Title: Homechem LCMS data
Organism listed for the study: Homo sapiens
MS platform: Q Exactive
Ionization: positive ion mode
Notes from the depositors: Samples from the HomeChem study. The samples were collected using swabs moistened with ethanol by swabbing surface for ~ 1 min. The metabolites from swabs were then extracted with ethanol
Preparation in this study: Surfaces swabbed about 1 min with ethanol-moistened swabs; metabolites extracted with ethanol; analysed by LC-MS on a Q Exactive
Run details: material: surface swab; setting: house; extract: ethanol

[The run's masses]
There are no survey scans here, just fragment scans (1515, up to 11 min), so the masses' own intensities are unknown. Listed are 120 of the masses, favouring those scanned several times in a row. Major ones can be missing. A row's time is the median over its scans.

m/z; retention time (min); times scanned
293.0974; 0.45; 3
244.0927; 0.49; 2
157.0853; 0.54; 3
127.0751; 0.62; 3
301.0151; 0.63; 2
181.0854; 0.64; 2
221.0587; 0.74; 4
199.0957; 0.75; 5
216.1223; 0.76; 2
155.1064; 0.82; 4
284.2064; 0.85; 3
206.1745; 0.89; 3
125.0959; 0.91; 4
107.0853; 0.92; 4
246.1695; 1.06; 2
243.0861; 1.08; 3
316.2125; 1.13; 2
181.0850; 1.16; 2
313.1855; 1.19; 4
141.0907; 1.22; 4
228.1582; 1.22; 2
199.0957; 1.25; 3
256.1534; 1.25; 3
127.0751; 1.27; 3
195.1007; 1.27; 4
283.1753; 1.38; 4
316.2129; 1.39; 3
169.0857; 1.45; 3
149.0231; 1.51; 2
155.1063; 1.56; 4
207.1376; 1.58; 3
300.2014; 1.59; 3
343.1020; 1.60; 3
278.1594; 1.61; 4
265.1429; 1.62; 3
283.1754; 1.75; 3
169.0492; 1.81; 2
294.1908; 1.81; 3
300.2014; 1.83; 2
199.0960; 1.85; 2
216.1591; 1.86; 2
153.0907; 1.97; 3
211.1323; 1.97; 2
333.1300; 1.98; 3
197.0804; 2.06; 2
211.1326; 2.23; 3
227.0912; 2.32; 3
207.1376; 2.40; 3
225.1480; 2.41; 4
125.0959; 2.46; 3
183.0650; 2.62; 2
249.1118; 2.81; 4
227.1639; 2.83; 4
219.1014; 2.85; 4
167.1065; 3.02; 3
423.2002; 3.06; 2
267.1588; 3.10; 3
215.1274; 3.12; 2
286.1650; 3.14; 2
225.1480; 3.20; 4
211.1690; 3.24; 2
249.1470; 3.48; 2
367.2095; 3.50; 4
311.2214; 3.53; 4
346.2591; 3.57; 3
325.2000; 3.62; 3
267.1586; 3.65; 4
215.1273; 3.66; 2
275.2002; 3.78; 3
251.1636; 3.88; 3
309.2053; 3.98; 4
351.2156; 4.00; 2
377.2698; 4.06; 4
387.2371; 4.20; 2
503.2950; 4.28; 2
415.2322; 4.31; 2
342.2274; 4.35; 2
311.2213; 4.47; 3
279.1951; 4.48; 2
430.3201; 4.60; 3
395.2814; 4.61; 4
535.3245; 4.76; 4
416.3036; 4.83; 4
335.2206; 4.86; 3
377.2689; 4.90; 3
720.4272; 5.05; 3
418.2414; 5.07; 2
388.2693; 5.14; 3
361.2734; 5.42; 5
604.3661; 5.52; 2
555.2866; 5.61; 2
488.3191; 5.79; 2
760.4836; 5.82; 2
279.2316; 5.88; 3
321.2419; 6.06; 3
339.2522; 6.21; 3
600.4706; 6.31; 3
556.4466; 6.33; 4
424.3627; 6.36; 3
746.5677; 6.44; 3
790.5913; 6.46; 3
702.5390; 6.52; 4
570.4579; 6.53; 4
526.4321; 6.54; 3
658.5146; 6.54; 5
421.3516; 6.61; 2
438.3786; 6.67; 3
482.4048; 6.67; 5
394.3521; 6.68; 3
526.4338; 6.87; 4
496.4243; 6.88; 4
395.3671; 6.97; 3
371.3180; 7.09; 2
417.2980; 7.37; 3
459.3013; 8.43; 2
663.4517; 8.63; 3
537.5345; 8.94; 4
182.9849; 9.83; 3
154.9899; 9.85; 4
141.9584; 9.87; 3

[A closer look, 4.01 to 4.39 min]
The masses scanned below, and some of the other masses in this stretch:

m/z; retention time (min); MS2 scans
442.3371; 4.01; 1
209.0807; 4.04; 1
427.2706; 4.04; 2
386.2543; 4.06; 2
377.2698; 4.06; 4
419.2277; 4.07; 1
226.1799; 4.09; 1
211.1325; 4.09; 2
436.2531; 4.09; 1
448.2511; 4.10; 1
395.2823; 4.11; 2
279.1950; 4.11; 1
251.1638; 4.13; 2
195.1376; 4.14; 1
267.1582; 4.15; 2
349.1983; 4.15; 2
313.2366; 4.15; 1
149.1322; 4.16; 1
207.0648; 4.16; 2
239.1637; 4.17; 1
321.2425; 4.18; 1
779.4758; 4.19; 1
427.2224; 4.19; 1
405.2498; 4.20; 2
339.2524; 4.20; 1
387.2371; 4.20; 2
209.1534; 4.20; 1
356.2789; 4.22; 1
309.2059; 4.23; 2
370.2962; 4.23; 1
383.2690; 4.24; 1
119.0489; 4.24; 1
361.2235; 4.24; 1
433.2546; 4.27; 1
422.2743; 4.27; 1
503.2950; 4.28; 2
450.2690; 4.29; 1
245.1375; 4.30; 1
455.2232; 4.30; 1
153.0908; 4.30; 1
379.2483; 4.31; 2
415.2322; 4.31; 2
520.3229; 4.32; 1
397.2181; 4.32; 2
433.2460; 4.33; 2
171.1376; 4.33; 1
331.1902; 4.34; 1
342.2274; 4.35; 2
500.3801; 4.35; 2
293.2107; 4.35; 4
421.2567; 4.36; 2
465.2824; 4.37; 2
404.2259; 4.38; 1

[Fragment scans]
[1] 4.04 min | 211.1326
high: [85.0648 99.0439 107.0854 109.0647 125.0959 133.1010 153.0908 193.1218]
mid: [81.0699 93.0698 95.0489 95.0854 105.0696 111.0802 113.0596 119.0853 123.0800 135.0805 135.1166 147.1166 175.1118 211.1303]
Composition C12H19O3+; not identified further.
Annotated peaks: 81.0699 C6H9+; 85.0648 C5H9O+; 93.0698 C7H9+; 95.0489 C6H7O+; 95.0854 C7H11+; 99.0439 C5H7O2+; 105.0696 C8H9+; 107.0854 C8H11+; 109.0647 C7H9O+; 111.0802 C7H11O+; 113.0596 C6H9O2+ loss of C6H10O; 119.0853 C9H11+ loss of C3H8O3; 123.0800 C8H11O+ loss of C4H8O2; 133.1010 C10H13+ loss of C2H6O3; 135.0805 C9H11O+ loss of C3H8O2; 135.1166 C10H15+ loss of C2H4O3; 147.1166 C11H15+ loss of CH2O2 + H2O; 153.0908 C9H13O2+ loss of C3H6O; 175.1118 C12H15O+ loss of 2 H2O; 193.1218 C12H17O2+ loss of H2O; 211.1303 C12H19O3+ (precursor)

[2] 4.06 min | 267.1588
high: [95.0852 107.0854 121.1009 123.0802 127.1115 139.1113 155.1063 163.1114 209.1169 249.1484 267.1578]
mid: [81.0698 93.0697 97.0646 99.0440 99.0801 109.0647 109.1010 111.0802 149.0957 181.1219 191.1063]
Composition C15H23O4+; not identified further.
Annotated peaks: 81.0698 C6H9+; 93.0697 C7H9+; 95.0852 C7H11+; 97.0646 C6H9O+; 99.0440 C5H7O2+; 99.0801 C6H11O+; 107.0854 C8H11+; 109.0647 C7H9O+; 109.1010 C8H13+; 111.0802 C7H11O+; 121.1009 C9H13+; 123.0802 C8H11O+; 127.1115 C8H15O+; 139.1113 C9H15O+; 149.0957 C10H13O+; 155.1063 C9H15O2+; 163.1114 C11H15O+; 181.1219 C11H17O2+ loss of C4H6O2; 191.1063 C12H15O2+ loss of C3H8O2; 209.1169 C12H17O3+ loss of C3H6O; 249.1484 C15H21O3+ loss of H2O; 267.1578 C15H23O4+ (precursor)

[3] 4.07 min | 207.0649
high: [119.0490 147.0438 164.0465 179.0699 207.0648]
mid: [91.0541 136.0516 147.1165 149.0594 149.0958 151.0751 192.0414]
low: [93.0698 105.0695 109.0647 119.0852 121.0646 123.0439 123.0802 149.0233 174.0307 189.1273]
Composition C11H11O4+; not identified further.
Annotated peaks: 91.0541 C7H7+; 93.0698 C7H9+; 105.0695 C8H9+; 109.0647 C7H9O+ loss of C4H2O3; 119.0490 C8H7O+ loss of C3H4O3; 119.0852 C9H11+ loss of C2O4; 121.0646 C8H9O+ loss of C3H2O3; 123.0439 C7H7O2+ loss of C4H4O2; 123.0802 C8H11O+ loss of C3O3; 136.0516 C8H8O2+•; 147.0438 C9H7O2+ loss of C2H4O2; 149.0233 C8H5O3+ loss of C3H6O; 149.0594 C9H9O2+ loss of C2H2O2; 151.0751 C9H11O2+ loss of C2O2; 164.0465 C9H8O3+•; 174.0307 C10H6O3+•; 179.0699 C10H11O3+ loss of CO; 192.0414 C10H8O4+•; 207.0648 C11H11O4+ (precursor)

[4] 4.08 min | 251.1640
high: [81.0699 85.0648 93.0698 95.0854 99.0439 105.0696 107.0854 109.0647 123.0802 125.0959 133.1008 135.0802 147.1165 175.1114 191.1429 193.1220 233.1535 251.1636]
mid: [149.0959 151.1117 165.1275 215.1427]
Composition C15H23O3+; not identified further.
Annotated peaks: 81.0699 C6H9+; 85.0648 C5H9O+; 93.0698 C7H9+; 95.0854 C7H11+; 99.0439 C5H7O2+; 105.0696 C8H9+; 107.0854 C8H11+; 109.0647 C7H9O+; 123.0802 C8H11O+; 133.1008 C10H13+; 135.0802 C9H11O+; 147.1165 C11H15+; 149.0959 C10H13O+; 151.1117 C10H15O+; 165.1275 C11H17O+ loss of C4H6O2; 175.1114 C12H15O+ loss of C3H8O2; 191.1429 C13H19O+ loss of C2H4O2; 193.1220 C12H17O2+ loss of C3H6O; 215.1427 C15H19O+ loss of 2 H2O; 233.1535 C15H21O2+ loss of H2O; 251.1636 C15H23O3+ (precursor)

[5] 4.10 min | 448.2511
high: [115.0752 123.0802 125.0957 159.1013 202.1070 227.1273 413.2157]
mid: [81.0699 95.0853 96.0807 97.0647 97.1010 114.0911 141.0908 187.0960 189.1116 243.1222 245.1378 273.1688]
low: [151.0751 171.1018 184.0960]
Tentative composition C21H38NO9+. This scan alone may not settle the call.
Annotated peaks: 81.0699 C6H9+; 95.0853 C7H11+; 97.0647 C6H9O+; 97.1010 C7H13+; 115.0752 C6H11O2+; 123.0802 C8H11O+; 141.0908 C8H13O2+; 151.0751 C9H11O2+; 159.1013 C8H15O3+; 171.1018 C9H15O3+; 184.0960 C9H14NO3+; 187.0960 C9H15O4+; 189.1116 C9H17O4+; 202.1070 C9H16NO4+; 227.1273 C12H19O4+; 243.1222 C12H19O5+; 245.1378 C12H21O5+; 273.1688 C14H25O5+; 413.2157 C21H33O8+ loss of H2O + NH3

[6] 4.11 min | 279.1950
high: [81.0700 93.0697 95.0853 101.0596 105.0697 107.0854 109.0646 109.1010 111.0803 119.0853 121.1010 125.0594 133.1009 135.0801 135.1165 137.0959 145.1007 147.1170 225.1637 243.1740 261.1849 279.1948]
Composition C17H27O3+; not identified further.
Annotated peaks: 81.0700 C6H9+; 93.0697 C7H9+; 95.0853 C7H11+; 101.0596 C5H9O2+; 105.0697 C8H9+; 107.0854 C8H11+; 109.0646 C7H9O+; 109.1010 C8H13+; 111.0803 C7H11O+; 119.0853 C9H11+; 121.1010 C9H13+; 125.0594 C7H9O2+; 133.1009 C10H13+; 135.0801 C9H11O+; 135.1165 C10H15+; 137.0959 C9H13O+; 145.1007 C11H13+; 147.1170 C11H15+; 225.1637 C17H21+ loss of 3 H2O; 243.1740 C17H23O+ loss of 2 H2O; 261.1849 C17H25O2+ loss of H2O; 279.1948 C17H27O3+ (precursor)

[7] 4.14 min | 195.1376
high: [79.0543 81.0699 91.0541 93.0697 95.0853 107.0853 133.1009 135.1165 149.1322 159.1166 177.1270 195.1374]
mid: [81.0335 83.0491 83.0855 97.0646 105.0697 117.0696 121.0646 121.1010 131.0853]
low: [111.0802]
Composition C12H19O2+; not identified further.
Annotated peaks: 79.0543 C6H7+; 81.0335 C5H5O+; 81.0699 C6H9+; 83.0491 C5H7O+; 83.0855 C6H11+; 91.0541 C7H7+; 93.0697 C7H9+; 95.0853 C7H11+; 97.0646 C6H9O+ loss of C6H10O; 105.0697 C8H9+ loss of C4H10O2; 107.0853 C8H11+ loss of C4H8O2; 111.0802 C7H11O+ loss of C5H8O; 117.0696 C9H9+; 121.0646 C8H9O+ loss of C4H10O; 121.1010 C9H13+ loss of C3H6O2; 131.0853 C10H11+; 133.1009 C10H13+ loss of C2H6O2; 135.1165 C10H15+ loss of C2H4O2; 149.1322 C11H17+ loss of CH2O2; 159.1166 C12H15+ loss of 2 H2O; 177.1270 C12H17O+ loss of H2O; 195.1374 C12H19O2+ (precursor)

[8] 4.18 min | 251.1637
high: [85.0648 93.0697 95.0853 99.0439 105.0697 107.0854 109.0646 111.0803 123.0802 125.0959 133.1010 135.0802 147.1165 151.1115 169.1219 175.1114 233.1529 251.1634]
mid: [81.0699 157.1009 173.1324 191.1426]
Ion C15H23O3+, likely [M+H]+ of C15H22O3; structure open.
Annotated peaks: 81.0699 C6H9+; 85.0648 C5H9O+; 93.0697 C7H9+; 95.0853 C7H11+; 99.0439 C5H7O2+; 105.0697 C8H9+; 107.0854 C8H11+; 109.0646 C7H9O+; 111.0803 C7H11O+; 123.0802 C8H11O+; 133.1010 C10H13+; 135.0802 C9H11O+; 147.1165 C11H15+; 151.1115 C10H15O+; 157.1009 C12H13+; 169.1219 C10H17O2+ loss of C5H6O; 173.1324 C13H17+ loss of C2H6O3; 175.1114 C12H15O+ loss of C3H8O2; 191.1426 C13H19O+ loss of C2H4O2; 233.1529 C15H21O2+ loss of H2O; 251.1634 C15H23O3+ (precursor)

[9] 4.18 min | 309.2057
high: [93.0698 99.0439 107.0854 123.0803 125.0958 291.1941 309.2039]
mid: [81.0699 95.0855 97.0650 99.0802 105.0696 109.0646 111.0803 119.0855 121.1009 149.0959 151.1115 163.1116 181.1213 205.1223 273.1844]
Composition C18H29O4+; not identified further.
Annotated peaks: 81.0699 C6H9+; 93.0698 C7H9+; 95.0855 C7H11+; 97.0650 C6H9O+; 99.0439 C5H7O2+; 99.0802 C6H11O+; 105.0696 C8H9+; 107.0854 C8H11+; 109.0646 C7H9O+; 111.0803 C7H11O+; 119.0855 C9H11+; 121.1009 C9H13+; 123.0803 C8H11O+; 149.0959 C10H13O+; 151.1115 C10H15O+; 163.1116 C11H15O+; 181.1213 C11H17O2+; 205.1223 C13H17O2+; 273.1844 C18H25O2+ loss of 2 H2O; 291.1941 C18H27O3+ loss of H2O; 309.2039 C18H29O4+ (precursor)

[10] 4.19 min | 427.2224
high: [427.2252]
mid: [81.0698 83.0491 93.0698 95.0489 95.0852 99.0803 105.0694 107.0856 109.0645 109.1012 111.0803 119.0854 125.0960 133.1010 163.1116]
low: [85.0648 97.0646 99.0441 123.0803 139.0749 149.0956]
Tentative composition C24H36KO4+. This scan alone may not settle the call.
Annotated peaks: 81.0698 C6H9+; 83.0491 C5H7O+; 85.0648 C5H9O+; 93.0698 C7H9+; 95.0489 C6H7O+; 95.0852 C7H11+; 97.0646 C6H9O+; 99.0441 C5H7O2+; 99.0803 C6H11O+; 105.0694 C8H9+; 107.0856 C8H11+; 109.0645 C7H9O+; 109.1012 C8H13+; 111.0803 C7H11O+; 119.0854 C9H11+; 123.0803 C8H11O+; 133.1010 C10H13+; 139.0749 C8H11O2+; 149.0956 C10H13O+; 163.1116 C11H15O+; 427.2252 C24H36KO4+ (precursor)

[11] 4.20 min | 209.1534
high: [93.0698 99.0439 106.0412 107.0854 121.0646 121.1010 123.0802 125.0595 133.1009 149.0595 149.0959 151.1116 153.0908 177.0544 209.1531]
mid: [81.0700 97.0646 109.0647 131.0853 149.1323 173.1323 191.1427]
Composition C13H21O2+; not identified further. May be an in-source fragment.
Annotated peaks: 81.0700 C6H9+; 93.0698 C7H9+; 97.0646 C6H9O+; 99.0439 C5H7O2+; 106.0412 C7H6O+•; 107.0854 C8H11+; 109.0647 C7H9O+; 121.0646 C8H9O+ loss of C5H12O; 121.1010 C9H13+ loss of C4H8O2; 123.0802 C8H11O+ loss of C5H10O; 125.0595 C7H9O2+ loss of C6H12; 131.0853 C10H11+; 133.1009 C10H13+ loss of C3H8O2; 149.0959 C10H13O+ loss of C3H8O; 149.1323 C11H17+ loss of C2H4O2; 151.1116 C10H15O+ loss of C3H6O; 153.0908 C9H13O2+ loss of C4H8; 173.1323 C13H17+ loss of 2 H2O; 191.1427 C13H19O+ loss of H2O; 209.1531 C13H21O2+ (precursor)

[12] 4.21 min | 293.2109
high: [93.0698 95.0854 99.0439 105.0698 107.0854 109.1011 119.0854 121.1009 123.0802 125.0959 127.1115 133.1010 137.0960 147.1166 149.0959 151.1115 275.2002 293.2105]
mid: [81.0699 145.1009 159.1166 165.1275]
Composition C18H29O3+; not identified further.
Annotated peaks: 81.0699 C6H9+; 93.0698 C7H9+; 95.0854 C7H11+; 99.0439 C5H7O2+; 105.0698 C8H9+; 107.0854 C8H11+; 109.1011 C8H13+; 119.0854 C9H11+; 121.1009 C9H13+; 123.0802 C8H11O+; 127.1115 C8H15O+; 133.1010 C10H13+; 137.0960 C9H13O+; 145.1009 C11H13+; 147.1166 C11H15+; 149.0959 C10H13O+; 151.1115 C10H15O+; 159.1166 C12H15+; 165.1275 C11H17O+; 275.2002 C18H27O2+ loss of H2O; 293.2105 C18H29O3+ (precursor)

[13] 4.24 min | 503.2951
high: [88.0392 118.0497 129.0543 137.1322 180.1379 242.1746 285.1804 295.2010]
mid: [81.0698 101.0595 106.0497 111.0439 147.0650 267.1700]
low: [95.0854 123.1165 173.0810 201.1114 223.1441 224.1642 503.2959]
Ion C24H43N2O9+, likely [M+H]+ of C24H42N2O9; structure open.
Annotated peaks: 81.0698 C6H9+; 88.0392 C3H6NO2+; 95.0854 C7H11+; 101.0595 C5H9O2+; 106.0497 C3H8NO3+; 111.0439 C6H7O2+; 118.0497 C4H8NO3+; 123.1165 C9H15+; 129.0543 C6H9O3+; 137.1322 C10H17+; 147.0650 C6H11O4+; 173.0810 C8H13O4+; 180.1379 C11H18NO+; 201.1114 C10H17O4+; 223.1441 C12H19N2O2+; 224.1642 C13H22NO2+; 242.1746 C13H24NO3+; 267.1700 C14H23N2O3+; 285.1804 C14H25N2O4+; 295.2010 C16H27N2O3+; 503.2959 C24H43N2O9+ (precursor)

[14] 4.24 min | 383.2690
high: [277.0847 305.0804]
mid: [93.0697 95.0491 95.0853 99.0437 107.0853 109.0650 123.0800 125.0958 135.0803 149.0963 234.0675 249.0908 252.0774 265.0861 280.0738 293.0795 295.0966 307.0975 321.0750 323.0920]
Tentative composition C24H35N2O2+. This scan alone may not settle the call.

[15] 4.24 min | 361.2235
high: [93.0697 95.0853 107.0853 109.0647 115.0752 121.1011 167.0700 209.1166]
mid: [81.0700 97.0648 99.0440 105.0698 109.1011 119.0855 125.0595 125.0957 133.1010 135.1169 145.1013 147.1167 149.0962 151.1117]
Formula candidates: C19H29N4O3+, score 0.12. By mass alone: 151.1117 C10H15O+, 149.0962 C10H13O+, 147.1167 C11H15+, 145.1013 C11H13+, 135.1169 C10H15+, 133.1010 C10H13+, 125.0595 C7H9O2+, 121.1011 C9H13+, 119.0855 C9H11+, 115.0752 C6H11O2+, 109.1011 C8H13+, 109.0647 C7H9O+, 107.0853 C8H11+, 105.0698 C8H9+, 99.0440 C5H7O2+, 97.0648 C6H9O+, 95.0853 C7H11+, 93.0697 C7H9+, 81.0700 C6H9+.

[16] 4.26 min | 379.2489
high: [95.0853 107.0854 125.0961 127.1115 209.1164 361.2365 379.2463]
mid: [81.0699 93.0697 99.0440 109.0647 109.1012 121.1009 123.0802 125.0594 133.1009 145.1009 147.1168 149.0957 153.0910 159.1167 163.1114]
Ion C22H35O5+, likely [M+H]+ of C22H34O5; structure open.
Annotated peaks: 81.0699 C6H9+; 93.0697 C7H9+; 95.0853 C7H11+; 99.0440 C5H7O2+; 107.0854 C8H11+; 109.0647 C7H9O+; 109.1012 C8H13+; 121.1009 C9H13+; 123.0802 C8H11O+; 125.0594 C7H9O2+; 127.1115 C8H15O+; 133.1009 C10H13+; 145.1009 C11H13+; 147.1168 C11H15+; 149.0957 C10H13O+; 153.0910 C9H13O2+; 159.1167 C12H15+; 163.1114 C11H15O+; 209.1164 C12H17O3+; 361.2365 C22H33O4+ loss of H2O; 379.2463 C22H35O5+ (precursor)

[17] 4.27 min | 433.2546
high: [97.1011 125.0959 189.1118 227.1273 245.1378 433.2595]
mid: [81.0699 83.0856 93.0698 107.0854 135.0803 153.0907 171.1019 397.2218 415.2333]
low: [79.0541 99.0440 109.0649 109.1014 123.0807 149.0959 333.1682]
Formula candidates: C20H37N2O8+, score 0.09. By mass alone: 171.1019 C9H15O3+, 149.0959 C10H13O+, 135.0803 C9H11O+, 123.0807 C8H11O+, 109.1014 C8H13+, 109.0649 C7H9O+, 107.0854 C8H11+, 99.0440 C5H7O2+, 97.1011 C7H13+, 93.0698 C7H9+, 83.0856 C6H11+, 81.0699 C6H9+, 79.0541 C6H7+.

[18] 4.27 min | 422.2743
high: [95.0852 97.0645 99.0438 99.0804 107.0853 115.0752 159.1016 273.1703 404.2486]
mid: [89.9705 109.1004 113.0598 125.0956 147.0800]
Ion C20H40NO8+, likely [M+NH4]+ of C20H36O8; structure open.
Annotated peaks: 95.0852 C7H11+; 97.0645 C6H9O+; 99.0438 C5H7O2+; 99.0804 C6H11O+; 107.0853 C8H11+; 109.1004 C8H13+; 113.0598 C6H9O2+; 115.0752 C6H11O2+; 147.0800 C10H11O+; 159.1016 C8H15O3+; 273.1703 C14H25O5+
Candidates for C20H36O8 [M+NH4]+, with the chance of each: O=C(CCCCCOC(=O)CCCCCOC(=O)CCCCCO)OCCO: 14%; O=C(CCCCCO)OCCCCCC(=O)OCCOC(=O)CCCCCO (in silico): 5%; none of these: 81%

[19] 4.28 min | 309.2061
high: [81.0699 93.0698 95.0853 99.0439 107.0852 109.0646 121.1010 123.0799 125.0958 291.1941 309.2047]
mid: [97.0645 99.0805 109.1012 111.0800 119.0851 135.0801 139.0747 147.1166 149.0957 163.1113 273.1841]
Composition C18H29O4+; not identified further.
Annotated peaks: 81.0699 C6H9+; 93.0698 C7H9+; 95.0853 C7H11+; 97.0645 C6H9O+; 99.0439 C5H7O2+; 99.0805 C6H11O+; 107.0852 C8H11+; 109.0646 C7H9O+; 109.1012 C8H13+; 111.0800 C7H11O+; 119.0851 C9H11+; 121.1010 C9H13+; 123.0799 C8H11O+; 135.0801 C9H11O+; 139.0747 C8H11O2+; 147.1166 C11H15+; 149.0957 C10H13O+; 163.1113 C11H15O+; 273.1841 C18H25O2+ loss of 2 H2O; 291.1941 C18H27O3+ loss of H2O; 309.2047 C18H29O4+ (precursor)

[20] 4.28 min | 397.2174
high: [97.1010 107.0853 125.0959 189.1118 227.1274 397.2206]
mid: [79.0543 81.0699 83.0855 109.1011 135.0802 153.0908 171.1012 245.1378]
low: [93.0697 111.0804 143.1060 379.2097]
Tentative composition C19H34NaO7+. This ion alone may not settle the call.
Annotated peaks: 79.0543 C6H7+; 81.0699 C6H9+; 83.0855 C6H11+; 93.0697 C7H9+; 97.1010 C7H13+; 107.0853 C8H11+; 109.1011 C8H13+; 111.0804 C7H11O+; 135.0802 C9H11O+; 143.1060 C8H15O2+; 153.0908 C9H13O2+; 171.1012 C9H15O3+; 189.1118 C9H17O4+; 227.1274 C12H19O4+; 245.1378 C12H21O5+; 379.2097 C19H32NaO6+ loss of H2O; 397.2206 C19H34NaO7+ (precursor)

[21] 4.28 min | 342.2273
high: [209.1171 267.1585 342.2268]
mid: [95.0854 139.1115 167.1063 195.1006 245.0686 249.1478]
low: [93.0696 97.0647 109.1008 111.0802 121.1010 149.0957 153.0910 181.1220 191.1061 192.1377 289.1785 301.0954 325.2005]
Tentative composition C18H32NO5+.
Annotated peaks: 93.0696 C7H9+; 95.0854 C7H11+; 97.0647 C6H9O+; 109.1008 C8H13+; 111.0802 C7H11O+; 121.1010 C9H13+; 139.1115 C9H15O+; 149.0957 C10H13O+; 153.0910 C9H13O2+; 167.1063 C10H15O2+; 181.1220 C11H17O2+; 192.1377 C12H18NO+; 195.1006 C11H15O3+; 209.1171 C12H17O3+; 249.1478 C15H21O3+; 267.1585 C15H23O4+ loss of C3H9NO; 289.1785 C18H25O3+ loss of 2 H2O + NH3; 325.2005 C18H29O5+ loss of NH3; 342.2268 C18H32NO5+ (precursor)

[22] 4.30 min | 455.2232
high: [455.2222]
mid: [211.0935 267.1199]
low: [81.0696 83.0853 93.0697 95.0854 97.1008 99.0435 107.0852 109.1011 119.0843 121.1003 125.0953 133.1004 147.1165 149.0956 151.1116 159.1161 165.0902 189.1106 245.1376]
Tentative composition C21H36NaO9+.
Annotated peaks: 81.0696 C6H9+; 83.0853 C6H11+; 93.0697 C7H9+; 95.0854 C7H11+; 97.1008 C7H13+; 99.0435 C5H7O2+; 107.0852 C8H11+; 109.1011 C8H13+; 121.1003 C9H13+; 133.1004 C10H13+; 147.1165 C11H15+; 149.0956 C10H13O+; 151.1116 C10H15O+; 159.1161 C12H15+; 165.0902 C10H13O2+; 211.0935 C9H16NaO4+; 245.1376 C12H21O5+; 267.1199 C12H20NaO5+; 455.2222 C21H36NaO9+ (precursor)

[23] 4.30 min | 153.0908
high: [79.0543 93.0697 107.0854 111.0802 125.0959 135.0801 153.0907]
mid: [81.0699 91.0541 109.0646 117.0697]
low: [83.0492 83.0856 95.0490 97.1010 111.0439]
Composition C9H13O2+; not identified further.
Annotated peaks: 79.0543 C6H7+ loss of C3H6O2; 81.0699 C6H9+ loss of C3H4O2; 83.0492 C5H7O+ loss of C4H6O; 83.0856 C6H11+ loss of C3H2O2; 91.0541 C7H7+ loss of C2H6O2; 93.0697 C7H9+ loss of C2H4O2; 95.0490 C6H7O+ loss of C3H6O; 97.1010 C7H13+ loss of C2O2; 107.0854 C8H11+ loss of CH2O2; 109.0646 C7H9O+ loss of C2H4O; 111.0439 C6H7O2+ loss of C3H6; 111.0802 C7H11O+ loss of C2H2O; 117.0697 C9H9+ loss of 2 H2O; 135.0801 C9H11O+ loss of H2O; 153.0907 C9H13O2+ (precursor)

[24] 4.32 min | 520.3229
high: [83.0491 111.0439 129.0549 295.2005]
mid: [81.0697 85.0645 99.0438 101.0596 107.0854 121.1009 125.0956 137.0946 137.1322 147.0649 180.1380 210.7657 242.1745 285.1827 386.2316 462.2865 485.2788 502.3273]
Elutes with scan 13, and together they fit one molecule, C24H42N2O9, as [M+H]+ there and [M+NH4]+ here. That would make the ion C24H46N3O9+.
Annotated peaks: 81.0697 C6H9+; 83.0491 C5H7O+; 85.0645 C5H9O+; 99.0438 C5H7O2+; 101.0596 C5H9O2+; 107.0854 C8H11+; 111.0439 C6H7O2+; 121.1009 C9H13+; 129.0549 C6H9O3+; 137.0946 C7H11N3+•; 137.1322 C10H17+; 147.0649 C6H11O4+; 180.1380 C11H18NO+; 242.1745 C13H24NO3+; 285.1827 C17H23N3O+•; 295.2005 C16H27N2O3+; 386.2316 C23H32NO4+

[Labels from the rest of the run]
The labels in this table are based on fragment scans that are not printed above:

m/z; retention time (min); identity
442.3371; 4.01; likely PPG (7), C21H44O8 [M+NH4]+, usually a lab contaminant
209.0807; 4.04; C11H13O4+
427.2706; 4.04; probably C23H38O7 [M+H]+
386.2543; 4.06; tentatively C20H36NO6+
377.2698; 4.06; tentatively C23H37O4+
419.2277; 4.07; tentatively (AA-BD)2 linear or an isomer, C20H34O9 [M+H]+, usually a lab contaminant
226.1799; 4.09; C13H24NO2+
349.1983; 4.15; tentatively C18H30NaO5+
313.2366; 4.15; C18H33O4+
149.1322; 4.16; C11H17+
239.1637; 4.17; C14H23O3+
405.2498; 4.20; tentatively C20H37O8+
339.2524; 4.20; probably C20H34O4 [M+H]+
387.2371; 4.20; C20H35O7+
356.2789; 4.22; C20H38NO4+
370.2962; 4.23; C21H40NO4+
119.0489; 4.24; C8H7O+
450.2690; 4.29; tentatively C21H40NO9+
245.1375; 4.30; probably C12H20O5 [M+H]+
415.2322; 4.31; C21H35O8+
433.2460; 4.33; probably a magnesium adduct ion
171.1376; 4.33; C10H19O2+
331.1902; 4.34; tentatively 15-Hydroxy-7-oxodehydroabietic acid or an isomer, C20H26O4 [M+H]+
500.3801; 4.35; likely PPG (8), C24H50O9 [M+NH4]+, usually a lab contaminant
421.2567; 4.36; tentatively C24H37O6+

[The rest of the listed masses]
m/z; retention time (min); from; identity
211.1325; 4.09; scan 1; C12H19O3+
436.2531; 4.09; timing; probably [M+NH4]+ of the molecule that gives 419.2277 (tentatively (AA-BD)2 linear or an isomer), usually a lab contaminant
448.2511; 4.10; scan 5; tentatively C21H38NO9+
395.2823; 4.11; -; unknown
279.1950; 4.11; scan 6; C17H27O3+
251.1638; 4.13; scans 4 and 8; probably C15H22O3 [M+H]+
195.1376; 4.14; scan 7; C12H19O2+
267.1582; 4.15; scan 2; C15H23O4+
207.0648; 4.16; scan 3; C11H11O4+
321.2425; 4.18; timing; probably [M+H-H2O]+ of the molecule that gives 339.2524 (C20H34O4)
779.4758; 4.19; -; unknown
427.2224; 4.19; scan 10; tentatively C24H36KO4+
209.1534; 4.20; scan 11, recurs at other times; C13H21O2+ (perhaps background, or a peak's tail)
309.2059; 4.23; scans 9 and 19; C18H29O4+
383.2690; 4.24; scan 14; tentatively C24H35N2O2+
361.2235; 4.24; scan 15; unknown
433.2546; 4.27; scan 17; unknown
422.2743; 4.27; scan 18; probably C20H36O8 [M+NH4]+
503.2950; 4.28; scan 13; probably C24H42N2O9 [M+H]+
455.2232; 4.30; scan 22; tentatively C21H36NaO9+
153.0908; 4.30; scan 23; C9H13O2+
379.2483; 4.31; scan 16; probably C22H34O5 [M+H]+
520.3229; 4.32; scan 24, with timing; probably [M+NH4]+ of the molecule that gives 503.2950 (C24H42N2O9)
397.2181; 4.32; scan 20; tentatively C19H34NaO7+
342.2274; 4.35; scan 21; tentatively C18H32NO5+
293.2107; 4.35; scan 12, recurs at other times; C18H29O3+ (perhaps background, or a peak's tail)
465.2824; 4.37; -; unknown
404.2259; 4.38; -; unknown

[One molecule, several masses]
- At 4.07 min, 2 masses probably come from one molecule, tentatively (AA-BD)2 linear or an isomer (C20H34O9), usually a lab contaminant: 419.2277 [M+H]+ and 436.2531 [M+NH4]+.
- At 4.20 min, 2 masses probably come from one molecule, C20H34O4: 339.2524 [M+H]+ and 321.2425 [M+H-H2O]+.
- At 4.28 min, 2 masses probably come from one molecule, C24H42N2O9: 503.2950 [M+H]+ and 520.3229 [M+NH4]+.